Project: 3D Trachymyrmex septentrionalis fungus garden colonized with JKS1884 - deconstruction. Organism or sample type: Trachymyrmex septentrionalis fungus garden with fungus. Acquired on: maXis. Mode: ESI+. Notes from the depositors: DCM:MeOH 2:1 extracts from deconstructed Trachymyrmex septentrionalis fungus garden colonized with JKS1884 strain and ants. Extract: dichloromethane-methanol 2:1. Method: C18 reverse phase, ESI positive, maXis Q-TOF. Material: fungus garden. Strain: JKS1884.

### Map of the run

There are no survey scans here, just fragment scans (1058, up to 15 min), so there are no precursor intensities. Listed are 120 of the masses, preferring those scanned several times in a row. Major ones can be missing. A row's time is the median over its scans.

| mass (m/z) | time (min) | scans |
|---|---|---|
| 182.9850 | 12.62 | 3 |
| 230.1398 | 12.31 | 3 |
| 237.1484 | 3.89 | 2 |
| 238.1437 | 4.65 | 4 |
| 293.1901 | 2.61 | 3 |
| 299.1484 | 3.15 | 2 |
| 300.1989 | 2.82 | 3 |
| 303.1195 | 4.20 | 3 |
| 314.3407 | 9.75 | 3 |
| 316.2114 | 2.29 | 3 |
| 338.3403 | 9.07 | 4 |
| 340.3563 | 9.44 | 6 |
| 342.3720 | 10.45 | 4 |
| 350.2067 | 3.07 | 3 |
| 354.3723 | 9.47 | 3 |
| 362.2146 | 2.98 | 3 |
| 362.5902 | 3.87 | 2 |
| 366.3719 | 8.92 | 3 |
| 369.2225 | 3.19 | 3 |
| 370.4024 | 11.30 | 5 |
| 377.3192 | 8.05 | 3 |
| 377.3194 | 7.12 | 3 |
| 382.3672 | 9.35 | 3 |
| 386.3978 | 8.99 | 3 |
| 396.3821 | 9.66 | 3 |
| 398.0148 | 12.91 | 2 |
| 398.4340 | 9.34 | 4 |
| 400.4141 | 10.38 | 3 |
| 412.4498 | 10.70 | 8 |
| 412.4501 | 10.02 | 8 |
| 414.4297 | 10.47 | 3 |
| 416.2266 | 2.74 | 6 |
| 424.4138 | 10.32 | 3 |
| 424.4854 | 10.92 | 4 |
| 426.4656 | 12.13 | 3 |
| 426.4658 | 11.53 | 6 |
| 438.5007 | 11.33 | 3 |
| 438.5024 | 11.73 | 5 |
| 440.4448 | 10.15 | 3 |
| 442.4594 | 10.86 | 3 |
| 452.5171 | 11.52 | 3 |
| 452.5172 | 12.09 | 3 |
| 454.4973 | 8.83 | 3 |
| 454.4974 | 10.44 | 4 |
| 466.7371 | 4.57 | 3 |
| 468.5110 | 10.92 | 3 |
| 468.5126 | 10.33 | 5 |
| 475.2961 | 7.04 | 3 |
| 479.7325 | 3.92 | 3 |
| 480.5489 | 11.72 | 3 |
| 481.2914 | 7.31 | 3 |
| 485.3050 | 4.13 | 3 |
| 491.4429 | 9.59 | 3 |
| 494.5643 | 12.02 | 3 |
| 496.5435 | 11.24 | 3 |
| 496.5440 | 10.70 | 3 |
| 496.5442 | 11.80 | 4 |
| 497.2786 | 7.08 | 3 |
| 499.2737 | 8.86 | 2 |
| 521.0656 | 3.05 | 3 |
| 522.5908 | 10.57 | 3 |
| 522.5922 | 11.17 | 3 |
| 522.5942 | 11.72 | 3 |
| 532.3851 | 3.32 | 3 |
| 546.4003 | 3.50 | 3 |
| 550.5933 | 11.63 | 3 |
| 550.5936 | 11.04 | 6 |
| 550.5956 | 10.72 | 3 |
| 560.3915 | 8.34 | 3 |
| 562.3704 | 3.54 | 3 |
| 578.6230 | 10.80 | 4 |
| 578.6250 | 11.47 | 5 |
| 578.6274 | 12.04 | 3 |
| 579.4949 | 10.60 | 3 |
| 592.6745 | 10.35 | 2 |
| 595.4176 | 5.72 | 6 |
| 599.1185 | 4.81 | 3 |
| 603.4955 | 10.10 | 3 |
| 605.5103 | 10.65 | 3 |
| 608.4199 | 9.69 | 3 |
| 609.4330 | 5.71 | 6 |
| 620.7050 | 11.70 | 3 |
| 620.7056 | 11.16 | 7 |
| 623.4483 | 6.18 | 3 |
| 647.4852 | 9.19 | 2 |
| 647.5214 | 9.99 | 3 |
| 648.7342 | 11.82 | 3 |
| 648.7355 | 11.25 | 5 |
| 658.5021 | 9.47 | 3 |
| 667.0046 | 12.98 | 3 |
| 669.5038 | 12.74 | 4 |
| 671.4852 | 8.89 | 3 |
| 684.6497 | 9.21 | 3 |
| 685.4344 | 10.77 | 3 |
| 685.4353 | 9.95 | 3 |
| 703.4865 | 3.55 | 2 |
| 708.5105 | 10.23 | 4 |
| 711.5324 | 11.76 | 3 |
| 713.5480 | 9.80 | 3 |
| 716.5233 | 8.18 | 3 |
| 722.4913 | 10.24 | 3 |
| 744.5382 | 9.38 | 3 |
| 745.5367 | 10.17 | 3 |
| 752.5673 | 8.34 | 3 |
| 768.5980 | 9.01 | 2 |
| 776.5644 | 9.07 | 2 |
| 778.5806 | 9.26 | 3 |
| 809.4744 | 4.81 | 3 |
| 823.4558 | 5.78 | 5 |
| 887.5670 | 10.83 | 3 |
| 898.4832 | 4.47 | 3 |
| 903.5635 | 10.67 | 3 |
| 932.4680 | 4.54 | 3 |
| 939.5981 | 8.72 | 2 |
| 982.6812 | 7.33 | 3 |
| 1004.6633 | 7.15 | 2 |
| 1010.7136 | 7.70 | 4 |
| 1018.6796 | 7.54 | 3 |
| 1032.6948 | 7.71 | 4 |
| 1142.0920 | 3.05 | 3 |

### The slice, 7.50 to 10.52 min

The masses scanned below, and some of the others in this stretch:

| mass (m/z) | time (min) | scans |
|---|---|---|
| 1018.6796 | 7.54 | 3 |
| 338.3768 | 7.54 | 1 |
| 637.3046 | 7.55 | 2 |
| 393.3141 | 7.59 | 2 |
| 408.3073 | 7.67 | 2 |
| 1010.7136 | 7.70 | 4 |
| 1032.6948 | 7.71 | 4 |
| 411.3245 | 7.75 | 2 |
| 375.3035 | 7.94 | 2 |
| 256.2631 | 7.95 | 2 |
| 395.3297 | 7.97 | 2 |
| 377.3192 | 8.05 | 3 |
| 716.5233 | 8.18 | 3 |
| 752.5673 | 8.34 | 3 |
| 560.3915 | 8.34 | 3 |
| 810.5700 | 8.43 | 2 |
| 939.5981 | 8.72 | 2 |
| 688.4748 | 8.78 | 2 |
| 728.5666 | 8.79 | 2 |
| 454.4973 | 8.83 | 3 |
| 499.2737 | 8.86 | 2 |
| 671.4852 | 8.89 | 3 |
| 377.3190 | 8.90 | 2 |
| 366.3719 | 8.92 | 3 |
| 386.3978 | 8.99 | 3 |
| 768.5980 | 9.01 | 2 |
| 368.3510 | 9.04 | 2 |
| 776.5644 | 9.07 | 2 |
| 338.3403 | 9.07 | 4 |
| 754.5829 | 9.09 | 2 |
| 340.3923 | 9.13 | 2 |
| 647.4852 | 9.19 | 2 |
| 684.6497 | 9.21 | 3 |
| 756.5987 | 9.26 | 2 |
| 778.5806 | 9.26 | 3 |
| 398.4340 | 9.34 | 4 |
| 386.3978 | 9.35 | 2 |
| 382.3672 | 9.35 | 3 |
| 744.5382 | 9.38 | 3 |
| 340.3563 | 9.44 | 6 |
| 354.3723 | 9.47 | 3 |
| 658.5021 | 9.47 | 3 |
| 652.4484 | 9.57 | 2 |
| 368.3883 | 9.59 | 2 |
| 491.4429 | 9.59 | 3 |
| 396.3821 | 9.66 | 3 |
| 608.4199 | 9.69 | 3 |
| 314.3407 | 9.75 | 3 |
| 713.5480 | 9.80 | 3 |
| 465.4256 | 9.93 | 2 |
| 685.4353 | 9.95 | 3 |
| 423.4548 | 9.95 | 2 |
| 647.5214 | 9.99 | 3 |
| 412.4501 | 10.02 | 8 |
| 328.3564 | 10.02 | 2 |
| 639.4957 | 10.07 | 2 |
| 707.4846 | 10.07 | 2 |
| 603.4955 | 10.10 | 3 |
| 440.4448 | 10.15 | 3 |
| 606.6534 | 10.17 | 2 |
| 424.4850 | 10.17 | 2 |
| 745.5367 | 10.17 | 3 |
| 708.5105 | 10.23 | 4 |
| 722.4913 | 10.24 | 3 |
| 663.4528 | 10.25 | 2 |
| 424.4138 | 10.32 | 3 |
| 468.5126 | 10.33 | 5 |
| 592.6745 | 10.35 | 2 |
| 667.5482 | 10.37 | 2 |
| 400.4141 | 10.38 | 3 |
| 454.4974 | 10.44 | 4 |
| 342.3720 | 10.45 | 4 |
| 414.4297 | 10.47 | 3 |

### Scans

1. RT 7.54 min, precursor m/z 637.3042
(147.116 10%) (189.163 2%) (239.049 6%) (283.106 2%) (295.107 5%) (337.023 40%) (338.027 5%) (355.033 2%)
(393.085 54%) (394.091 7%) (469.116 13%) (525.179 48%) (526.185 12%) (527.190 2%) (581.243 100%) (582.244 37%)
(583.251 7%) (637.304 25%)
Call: Ion formula probably C33H51O8P2+.
Assigned peaks:
147.116: C11H15+
295.107: C8H25O7P2+
337.023: C11H15O8P2+
393.085: C15H23O8P2+
469.116: C21H27O8P2+
525.179: C25H35O8P2+
581.243: C29H43O8P2+ (C4H8 lost)
637.304: C33H51O8P2+ precursor
Possible structures for C33H50O8P2 [M+H]+ (probability):
CC(C)(C)c1ccc(OP2(=O)OCC3(CO2)COP(=O)(Oc2ccc(C(C)(C)C)cc2C(C)(C)C)OC3)c(C(C)(C)C)c1, p=47%
not listed, p=53%

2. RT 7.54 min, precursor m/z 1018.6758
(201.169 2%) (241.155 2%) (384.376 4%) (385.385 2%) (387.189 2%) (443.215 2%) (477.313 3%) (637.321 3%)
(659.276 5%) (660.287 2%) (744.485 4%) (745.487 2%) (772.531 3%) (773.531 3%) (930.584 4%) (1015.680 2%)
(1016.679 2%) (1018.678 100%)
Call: Ion formula probably C53H92N7O12+.
Assigned peaks:
241.155: C12H21N2O3+
384.376: C28H48+•
385.385: C28H49+
477.313: C30H41N2O3+
660.287: C33H44N2O12+•
744.485: C35H66N7O10+
930.584: C49H80N5O12+ (C4H12N2 lost)
1018.678: C53H92N7O12+ precursor

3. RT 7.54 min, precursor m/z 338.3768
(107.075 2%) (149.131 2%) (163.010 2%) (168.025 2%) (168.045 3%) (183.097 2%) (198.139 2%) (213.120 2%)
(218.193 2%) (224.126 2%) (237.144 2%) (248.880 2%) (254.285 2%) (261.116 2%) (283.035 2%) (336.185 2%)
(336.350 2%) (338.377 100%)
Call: Ion formula probably C23H48N+. A better scan would help confirm this.

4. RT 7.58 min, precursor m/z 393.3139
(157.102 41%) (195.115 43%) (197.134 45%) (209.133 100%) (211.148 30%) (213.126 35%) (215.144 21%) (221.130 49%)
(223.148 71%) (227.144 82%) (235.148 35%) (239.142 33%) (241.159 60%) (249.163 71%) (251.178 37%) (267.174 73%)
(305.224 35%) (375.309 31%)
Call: Ion formula probably C28H41O+. This ion alone may not settle the call.

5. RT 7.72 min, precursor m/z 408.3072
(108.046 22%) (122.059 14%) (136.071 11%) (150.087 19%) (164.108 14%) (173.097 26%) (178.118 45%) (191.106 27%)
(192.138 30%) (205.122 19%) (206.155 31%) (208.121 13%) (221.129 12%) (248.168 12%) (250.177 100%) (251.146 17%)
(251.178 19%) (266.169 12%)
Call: Ion formula probably C22H43NNaO4+. A better scan would help confirm this.
Assigned peaks:
164.108: C10H14NO+
173.097: C12H13O+
191.106: C12H15O2+
192.138: C12H18NO+
205.122: C13H17O2+
206.155: C13H20NO+
250.177: C13H25NNaO2+

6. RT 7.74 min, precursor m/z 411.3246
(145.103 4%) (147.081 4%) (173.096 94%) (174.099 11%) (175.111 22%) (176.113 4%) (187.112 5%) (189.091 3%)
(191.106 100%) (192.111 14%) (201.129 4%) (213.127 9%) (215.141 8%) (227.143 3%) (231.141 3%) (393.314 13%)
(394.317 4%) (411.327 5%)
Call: Composition C28H43O2+; not identified further. Likely class: Steroids and steroid derivatives.
Assigned peaks:
173.096: C12H13O+
175.111: C12H15O+
187.112: C13H15O+
191.106: C12H15O2+
213.127: C15H17O+
411.327: C28H43O2+ precursor

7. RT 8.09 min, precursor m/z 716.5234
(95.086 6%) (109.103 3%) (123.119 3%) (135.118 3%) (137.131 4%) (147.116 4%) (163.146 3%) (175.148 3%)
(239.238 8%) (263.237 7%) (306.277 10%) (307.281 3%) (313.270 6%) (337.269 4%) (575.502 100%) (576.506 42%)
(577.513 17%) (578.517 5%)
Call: Fragments are those of a phosphatidylethanolamine. Mass fits PE 34:2, C39H74NO8P, as [M+H]+. Only the total of carbons and double bonds is known.
Assigned peaks:
95.086: C7H11+
239.238: C16H31O+
263.237: C18H31O+
575.502: C37H67O4+

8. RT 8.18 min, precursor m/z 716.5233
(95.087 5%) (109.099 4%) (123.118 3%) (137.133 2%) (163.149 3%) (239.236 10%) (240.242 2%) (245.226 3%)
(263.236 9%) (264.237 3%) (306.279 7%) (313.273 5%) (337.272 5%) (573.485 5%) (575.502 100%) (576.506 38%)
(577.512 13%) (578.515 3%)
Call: phosphatidylethanolamine; PE 34:2; C39H74NO8P; [M+H]+.
Assigned peaks:
263.236: C18H31O+
306.279: C20H36NO+
313.273: C19H37O3+
575.502: C37H67O4+

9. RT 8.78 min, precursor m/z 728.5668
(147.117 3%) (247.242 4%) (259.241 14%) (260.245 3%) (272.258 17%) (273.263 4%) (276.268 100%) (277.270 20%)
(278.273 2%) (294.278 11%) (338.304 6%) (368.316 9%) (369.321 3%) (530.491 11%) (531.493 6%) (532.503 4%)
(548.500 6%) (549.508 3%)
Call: Lipid HexCer 35:2;O3 (C41H77NO9, [M+H]+); chains and positions are not fixed.
Assigned peaks:
247.242: C18H31+
259.241: C19H31+
272.258: C16H34NO2+
276.268: C19H34N+
294.278: C19H36NO+
368.316: C22H42NO3+
531.493: C39H63+

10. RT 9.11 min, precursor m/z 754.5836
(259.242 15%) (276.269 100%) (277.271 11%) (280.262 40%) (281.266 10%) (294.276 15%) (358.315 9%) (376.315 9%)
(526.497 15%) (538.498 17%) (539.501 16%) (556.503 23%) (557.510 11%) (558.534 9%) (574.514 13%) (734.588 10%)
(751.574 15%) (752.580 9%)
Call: C43H80NO9+; most likely C43H79NO9 as [M+H]+. No structure assigned.
Assigned peaks:
259.242: C19H31+
276.269: C19H34N+
539.501: C34H67O4+
556.503: C41H64+•
557.510: C41H65+
574.514: C41H66O+•

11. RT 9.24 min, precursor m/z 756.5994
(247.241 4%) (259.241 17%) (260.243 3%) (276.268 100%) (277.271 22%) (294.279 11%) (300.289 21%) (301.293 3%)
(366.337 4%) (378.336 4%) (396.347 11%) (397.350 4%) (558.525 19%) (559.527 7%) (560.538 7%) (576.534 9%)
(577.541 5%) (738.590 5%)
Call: C43H82NO9+; most likely C43H81NO9 as [M+H]+. No structure assigned. Likely class: Sphingolipids.
Assigned peaks:
247.241: C18H31+
276.268: C19H34N+
294.279: C19H36NO+
300.289: C18H38NO2+
396.347: C24H46NO3+
558.525: C37H68NO2+
560.538: C37H70NO2+
576.534: C37H70NO3+
738.590: C43H80NO8+ (H2O lost)

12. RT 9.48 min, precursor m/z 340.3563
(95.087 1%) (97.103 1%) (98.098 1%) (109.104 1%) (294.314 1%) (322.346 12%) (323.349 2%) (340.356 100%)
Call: C22H46NO+; most likely C22H45NO as [M+H]+. No structure assigned.
Assigned peaks:
322.346: C22H44N+ (H2O lost)
340.356: C22H46NO+ precursor
Possible structures for C22H45NO [M+H]+ (probability):
2-[[(Z)-icos-11-enyl]amino]ethanol, CCCCCCCCC=CCCCCCCCCCCNCCO, p=28%
3-(nonadec-1-enylamino)propan-1-ol, CCCCCCCCCCCCCCCCCC=CNCCCO, p=6%
CCCCCCCCCCCCCCCCC1CCC(O)C(C)N1 (in silico), p=3%
not listed, p=63%

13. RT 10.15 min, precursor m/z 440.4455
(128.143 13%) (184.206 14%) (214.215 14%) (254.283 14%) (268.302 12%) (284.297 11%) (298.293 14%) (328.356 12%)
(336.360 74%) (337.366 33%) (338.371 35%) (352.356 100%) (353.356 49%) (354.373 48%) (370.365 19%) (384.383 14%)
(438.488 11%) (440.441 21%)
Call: Ion formula probably C28H58NO2+.

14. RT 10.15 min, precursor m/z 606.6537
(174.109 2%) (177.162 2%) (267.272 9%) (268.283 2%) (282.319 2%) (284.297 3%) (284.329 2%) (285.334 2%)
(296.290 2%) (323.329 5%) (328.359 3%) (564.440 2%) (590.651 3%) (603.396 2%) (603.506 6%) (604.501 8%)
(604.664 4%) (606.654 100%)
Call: Likely siloxane background ion. A better scan would help confirm this.

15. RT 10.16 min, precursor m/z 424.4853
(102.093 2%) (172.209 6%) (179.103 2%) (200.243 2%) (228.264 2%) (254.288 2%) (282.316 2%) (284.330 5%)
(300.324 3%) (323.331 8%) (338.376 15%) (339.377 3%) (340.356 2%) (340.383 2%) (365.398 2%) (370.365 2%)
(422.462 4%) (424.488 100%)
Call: Ion formula probably C29H62N+. A better scan would help confirm this.

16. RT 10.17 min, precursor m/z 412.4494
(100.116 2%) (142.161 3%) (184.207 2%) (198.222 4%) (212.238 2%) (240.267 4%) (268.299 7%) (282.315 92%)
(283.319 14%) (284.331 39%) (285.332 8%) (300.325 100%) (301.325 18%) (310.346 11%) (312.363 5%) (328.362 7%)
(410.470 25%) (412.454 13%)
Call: Ion formula probably C27H58NO+. A better scan would help confirm this.

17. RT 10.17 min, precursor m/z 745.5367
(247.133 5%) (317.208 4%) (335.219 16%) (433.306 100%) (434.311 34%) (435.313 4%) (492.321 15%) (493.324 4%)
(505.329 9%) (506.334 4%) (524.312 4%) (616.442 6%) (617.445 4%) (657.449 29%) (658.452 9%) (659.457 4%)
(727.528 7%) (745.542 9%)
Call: Formula candidates: C43H73N2O8+, score 0.58. If right, neutral C43H72N2O8, [M+H]+. Under C43H73N2O8+: fragments: 727.528 C43H71N2O7+, 657.449 C38H61N2O7+, 505.329 C28H45N2O6+, 433.306 C25H41N2O4+, 335.219 C15H31N2O6+, 317.208 C15H29N2O5+, 247.133 C15H19O3+. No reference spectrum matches.

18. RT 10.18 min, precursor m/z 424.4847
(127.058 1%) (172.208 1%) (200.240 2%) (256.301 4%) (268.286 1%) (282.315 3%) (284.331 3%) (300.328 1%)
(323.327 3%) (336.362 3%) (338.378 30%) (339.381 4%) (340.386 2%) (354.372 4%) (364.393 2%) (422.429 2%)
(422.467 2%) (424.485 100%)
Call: Formula candidates: C29H62N+, score 0.18. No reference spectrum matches.

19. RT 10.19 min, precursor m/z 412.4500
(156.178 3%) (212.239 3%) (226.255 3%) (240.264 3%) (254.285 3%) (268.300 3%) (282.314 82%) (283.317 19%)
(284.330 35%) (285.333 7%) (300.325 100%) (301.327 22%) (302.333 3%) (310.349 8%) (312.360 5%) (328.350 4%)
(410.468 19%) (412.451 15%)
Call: Composition C27H58NO+; not identified further. A better scan would help confirm this.

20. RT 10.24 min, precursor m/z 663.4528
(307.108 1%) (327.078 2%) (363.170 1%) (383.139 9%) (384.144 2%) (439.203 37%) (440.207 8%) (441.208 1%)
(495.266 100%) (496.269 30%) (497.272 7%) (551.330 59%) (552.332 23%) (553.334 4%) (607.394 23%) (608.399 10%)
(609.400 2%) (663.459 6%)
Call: [M+H]+, C42H63O4P, CC(C)(C)c1ccc(OP(=O)(Oc2ccc(C(C)(C)C)cc2C(C)(C)C)Oc2ccc(C(C)(C)C)cc2C(C)(C)C)c(C(C)(C)C)c1, Tris(2,4-di-tert-butylphenyl)phosphate [level 2]. (Organic acids and derivatives / Organic phosphoric acids and derivatives).
Assigned peaks:
327.078: C18H16O4P+
383.139: C22H24O4P+
439.203: C26H32O4P+
495.266: C30H40O4P+
551.330: C34H48O4P+
607.394: C38H56O4P+ (C4H8 lost)
663.459: C42H64O4P+ precursor

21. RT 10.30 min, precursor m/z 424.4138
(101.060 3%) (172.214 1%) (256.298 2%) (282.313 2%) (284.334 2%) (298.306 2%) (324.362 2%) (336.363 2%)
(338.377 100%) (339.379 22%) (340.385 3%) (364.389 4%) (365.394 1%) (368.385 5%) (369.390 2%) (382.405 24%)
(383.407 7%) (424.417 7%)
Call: Ion formula probably C27H54NO2+. A better scan would help confirm this.
Assigned peaks:
338.377: C23H48N+ (C4H6O2 lost)
382.405: C25H52NO+ (C2H2O lost)
424.417: C27H54NO2+ precursor

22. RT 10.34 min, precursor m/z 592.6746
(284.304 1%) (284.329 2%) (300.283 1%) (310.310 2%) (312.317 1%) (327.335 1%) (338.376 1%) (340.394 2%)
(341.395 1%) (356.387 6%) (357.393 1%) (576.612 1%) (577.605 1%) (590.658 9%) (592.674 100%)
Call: Ion formula probably C41H86N+. A better scan would help confirm this.

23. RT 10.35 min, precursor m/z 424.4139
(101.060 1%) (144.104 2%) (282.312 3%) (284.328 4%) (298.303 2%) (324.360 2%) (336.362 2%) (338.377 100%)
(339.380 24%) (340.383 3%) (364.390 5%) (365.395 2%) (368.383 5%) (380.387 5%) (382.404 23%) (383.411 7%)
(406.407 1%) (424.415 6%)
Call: Ion formula probably C27H54NO2+. A better scan would help confirm this.

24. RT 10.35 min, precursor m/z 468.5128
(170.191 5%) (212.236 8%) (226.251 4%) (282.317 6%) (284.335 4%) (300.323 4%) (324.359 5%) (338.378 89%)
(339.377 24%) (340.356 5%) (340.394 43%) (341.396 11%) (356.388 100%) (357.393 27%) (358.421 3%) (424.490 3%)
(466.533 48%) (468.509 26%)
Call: Ion formula probably C31H66NO+.
Assigned peaks:
170.191: C11H24N+
282.317: C19H40N+
338.378: C23H48N+
340.356: C22H46NO+
340.394: C23H50N+
356.388: C23H50NO+

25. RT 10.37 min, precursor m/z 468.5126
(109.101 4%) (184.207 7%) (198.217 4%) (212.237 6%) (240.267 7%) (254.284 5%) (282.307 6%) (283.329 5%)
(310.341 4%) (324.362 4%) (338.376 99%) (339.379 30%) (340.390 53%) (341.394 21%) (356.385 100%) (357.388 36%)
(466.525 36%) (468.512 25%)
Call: Ion formula probably C31H66NO+. Some main peaks are unassigned, so the spectrum may be mixed.

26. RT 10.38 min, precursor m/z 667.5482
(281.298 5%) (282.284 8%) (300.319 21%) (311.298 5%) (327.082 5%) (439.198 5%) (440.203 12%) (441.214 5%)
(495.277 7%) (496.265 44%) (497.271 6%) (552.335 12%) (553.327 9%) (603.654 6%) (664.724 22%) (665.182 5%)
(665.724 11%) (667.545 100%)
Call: No formula scored well. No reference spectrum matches.

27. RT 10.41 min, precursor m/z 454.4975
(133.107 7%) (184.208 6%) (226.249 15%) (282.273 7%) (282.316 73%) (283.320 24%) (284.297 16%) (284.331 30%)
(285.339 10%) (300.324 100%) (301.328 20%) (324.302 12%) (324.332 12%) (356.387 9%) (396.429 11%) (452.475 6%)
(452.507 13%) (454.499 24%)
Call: Ion formula probably C30H64NO+.

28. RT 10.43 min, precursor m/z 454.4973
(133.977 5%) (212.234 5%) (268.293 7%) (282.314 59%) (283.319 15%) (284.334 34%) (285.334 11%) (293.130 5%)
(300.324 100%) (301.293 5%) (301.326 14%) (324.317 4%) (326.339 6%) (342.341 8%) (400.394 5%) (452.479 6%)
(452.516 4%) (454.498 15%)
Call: Ion formula probably C30H64NO+. A better scan would help confirm this.

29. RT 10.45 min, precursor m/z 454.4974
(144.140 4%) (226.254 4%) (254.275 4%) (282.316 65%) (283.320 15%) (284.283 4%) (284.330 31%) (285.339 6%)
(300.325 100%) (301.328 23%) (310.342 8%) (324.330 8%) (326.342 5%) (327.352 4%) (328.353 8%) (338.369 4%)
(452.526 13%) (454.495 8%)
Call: Ion formula probably C30H64NO+. A better scan would help confirm this.

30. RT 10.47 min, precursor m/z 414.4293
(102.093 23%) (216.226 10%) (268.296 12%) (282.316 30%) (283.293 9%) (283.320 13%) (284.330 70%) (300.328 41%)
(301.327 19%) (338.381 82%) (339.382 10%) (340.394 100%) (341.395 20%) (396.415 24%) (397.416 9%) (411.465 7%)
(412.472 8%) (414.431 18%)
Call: Composition C26H56NO2+; not identified further.
Assigned peaks:
282.316: C19H40N+
284.330: C19H42N+
300.328: C19H42NO+
338.381: C23H48N+ (C3H8O2 lost)
340.394: C23H50N+ (C3H6O2 lost)
414.431: C26H56NO2+ precursor

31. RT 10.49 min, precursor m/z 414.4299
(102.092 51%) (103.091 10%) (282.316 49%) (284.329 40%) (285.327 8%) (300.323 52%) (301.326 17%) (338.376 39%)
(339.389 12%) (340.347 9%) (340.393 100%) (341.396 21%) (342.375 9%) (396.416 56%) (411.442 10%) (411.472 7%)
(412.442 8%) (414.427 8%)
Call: Composition C26H56NO2+; not identified further.

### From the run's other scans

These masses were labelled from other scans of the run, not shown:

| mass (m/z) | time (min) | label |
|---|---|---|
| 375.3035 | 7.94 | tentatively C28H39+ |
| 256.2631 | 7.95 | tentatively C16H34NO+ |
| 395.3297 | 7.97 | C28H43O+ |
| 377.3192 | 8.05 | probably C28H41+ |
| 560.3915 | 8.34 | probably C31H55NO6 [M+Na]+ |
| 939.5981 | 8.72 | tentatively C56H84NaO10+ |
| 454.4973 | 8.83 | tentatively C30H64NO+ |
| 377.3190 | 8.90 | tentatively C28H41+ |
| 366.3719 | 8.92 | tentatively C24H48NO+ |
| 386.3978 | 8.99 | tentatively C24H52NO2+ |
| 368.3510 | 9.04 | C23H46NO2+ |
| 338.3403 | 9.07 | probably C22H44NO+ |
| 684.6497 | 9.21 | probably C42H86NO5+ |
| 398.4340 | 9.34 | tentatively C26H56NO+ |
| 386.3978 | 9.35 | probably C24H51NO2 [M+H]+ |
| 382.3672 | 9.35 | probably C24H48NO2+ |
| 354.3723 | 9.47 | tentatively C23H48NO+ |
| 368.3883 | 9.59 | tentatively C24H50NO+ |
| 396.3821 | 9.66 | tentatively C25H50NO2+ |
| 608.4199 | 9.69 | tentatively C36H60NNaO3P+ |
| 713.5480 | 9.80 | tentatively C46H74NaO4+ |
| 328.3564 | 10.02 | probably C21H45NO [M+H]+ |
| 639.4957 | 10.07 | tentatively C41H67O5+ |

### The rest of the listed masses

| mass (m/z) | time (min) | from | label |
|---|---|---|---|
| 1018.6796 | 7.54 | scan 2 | tentatively C53H92N7O12+ |
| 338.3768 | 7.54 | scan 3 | tentatively C23H48N+ |
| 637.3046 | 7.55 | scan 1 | tentatively C33H51O8P2+ |
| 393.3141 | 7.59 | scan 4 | tentatively C28H41O+ |
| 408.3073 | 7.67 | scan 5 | tentatively C22H43NNaO4+ |
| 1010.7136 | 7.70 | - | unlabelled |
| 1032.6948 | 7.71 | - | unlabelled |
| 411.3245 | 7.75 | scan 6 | C28H43O2+ |
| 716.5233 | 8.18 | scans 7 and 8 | PE 34:2, C39H74NO8P [M+H]+ |
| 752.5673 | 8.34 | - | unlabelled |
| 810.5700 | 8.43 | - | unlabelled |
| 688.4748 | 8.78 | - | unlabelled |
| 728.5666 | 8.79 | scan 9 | HexCer 35:2;O3, C41H77NO9 [M+H]+ |
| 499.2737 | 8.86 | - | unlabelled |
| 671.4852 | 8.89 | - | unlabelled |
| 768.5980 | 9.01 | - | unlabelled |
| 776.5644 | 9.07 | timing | probably [M+Na]+ of the molecule that gives 754.5829 (C43H79NO9) |
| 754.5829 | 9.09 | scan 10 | probably C43H79NO9 [M+H]+ |
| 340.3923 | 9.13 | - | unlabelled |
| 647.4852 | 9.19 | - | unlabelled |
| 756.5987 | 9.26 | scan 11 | probably C43H81NO9 [M+H]+ |
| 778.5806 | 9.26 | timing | probably [M+Na]+ of the molecule that gives 756.5987 (C43H81NO9) |
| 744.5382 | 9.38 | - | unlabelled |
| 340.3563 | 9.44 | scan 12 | probably C22H45NO [M+H]+ |
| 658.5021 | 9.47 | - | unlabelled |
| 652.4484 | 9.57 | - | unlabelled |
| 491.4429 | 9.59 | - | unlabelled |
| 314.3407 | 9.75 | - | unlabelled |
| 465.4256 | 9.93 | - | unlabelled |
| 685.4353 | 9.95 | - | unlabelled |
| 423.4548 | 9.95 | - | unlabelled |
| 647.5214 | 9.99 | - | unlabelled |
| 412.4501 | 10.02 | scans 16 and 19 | tentatively C27H58NO+ |
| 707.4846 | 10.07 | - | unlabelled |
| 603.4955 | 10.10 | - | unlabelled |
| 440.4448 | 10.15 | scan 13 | tentatively C28H58NO2+ |
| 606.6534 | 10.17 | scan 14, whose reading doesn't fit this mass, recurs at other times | unlabelled (perhaps background, or a peak's tail) |
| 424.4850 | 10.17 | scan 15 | tentatively C29H62N+ |
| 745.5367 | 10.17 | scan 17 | unlabelled |
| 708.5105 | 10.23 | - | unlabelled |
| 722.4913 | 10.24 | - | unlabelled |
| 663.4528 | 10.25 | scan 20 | putatively Tris(2,4-di-tert-butylphenyl)phosphate, C42H63O4P [M+H]+, usually a lab contaminant |
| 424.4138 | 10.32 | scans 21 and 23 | tentatively C27H54NO2+ |
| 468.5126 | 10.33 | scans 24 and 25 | tentatively C31H66NO+ |
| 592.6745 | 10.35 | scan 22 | tentatively C41H86N+ |
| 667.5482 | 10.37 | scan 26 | unlabelled |
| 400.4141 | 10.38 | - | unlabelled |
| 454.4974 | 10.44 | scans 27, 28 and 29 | tentatively C30H64NO+ |
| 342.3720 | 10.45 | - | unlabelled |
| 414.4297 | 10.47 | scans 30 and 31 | C26H56NO2+ |

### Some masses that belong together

- At 9.09 min, 2 masses probably come from one molecule, C43H79NO9: 754.5829 [M+H]+ and 776.5644 [M+Na]+.
- At 9.26 min, 2 masses probably come from one molecule, C43H81NO9: 756.5987 [M+H]+ and 778.5806 [M+Na]+.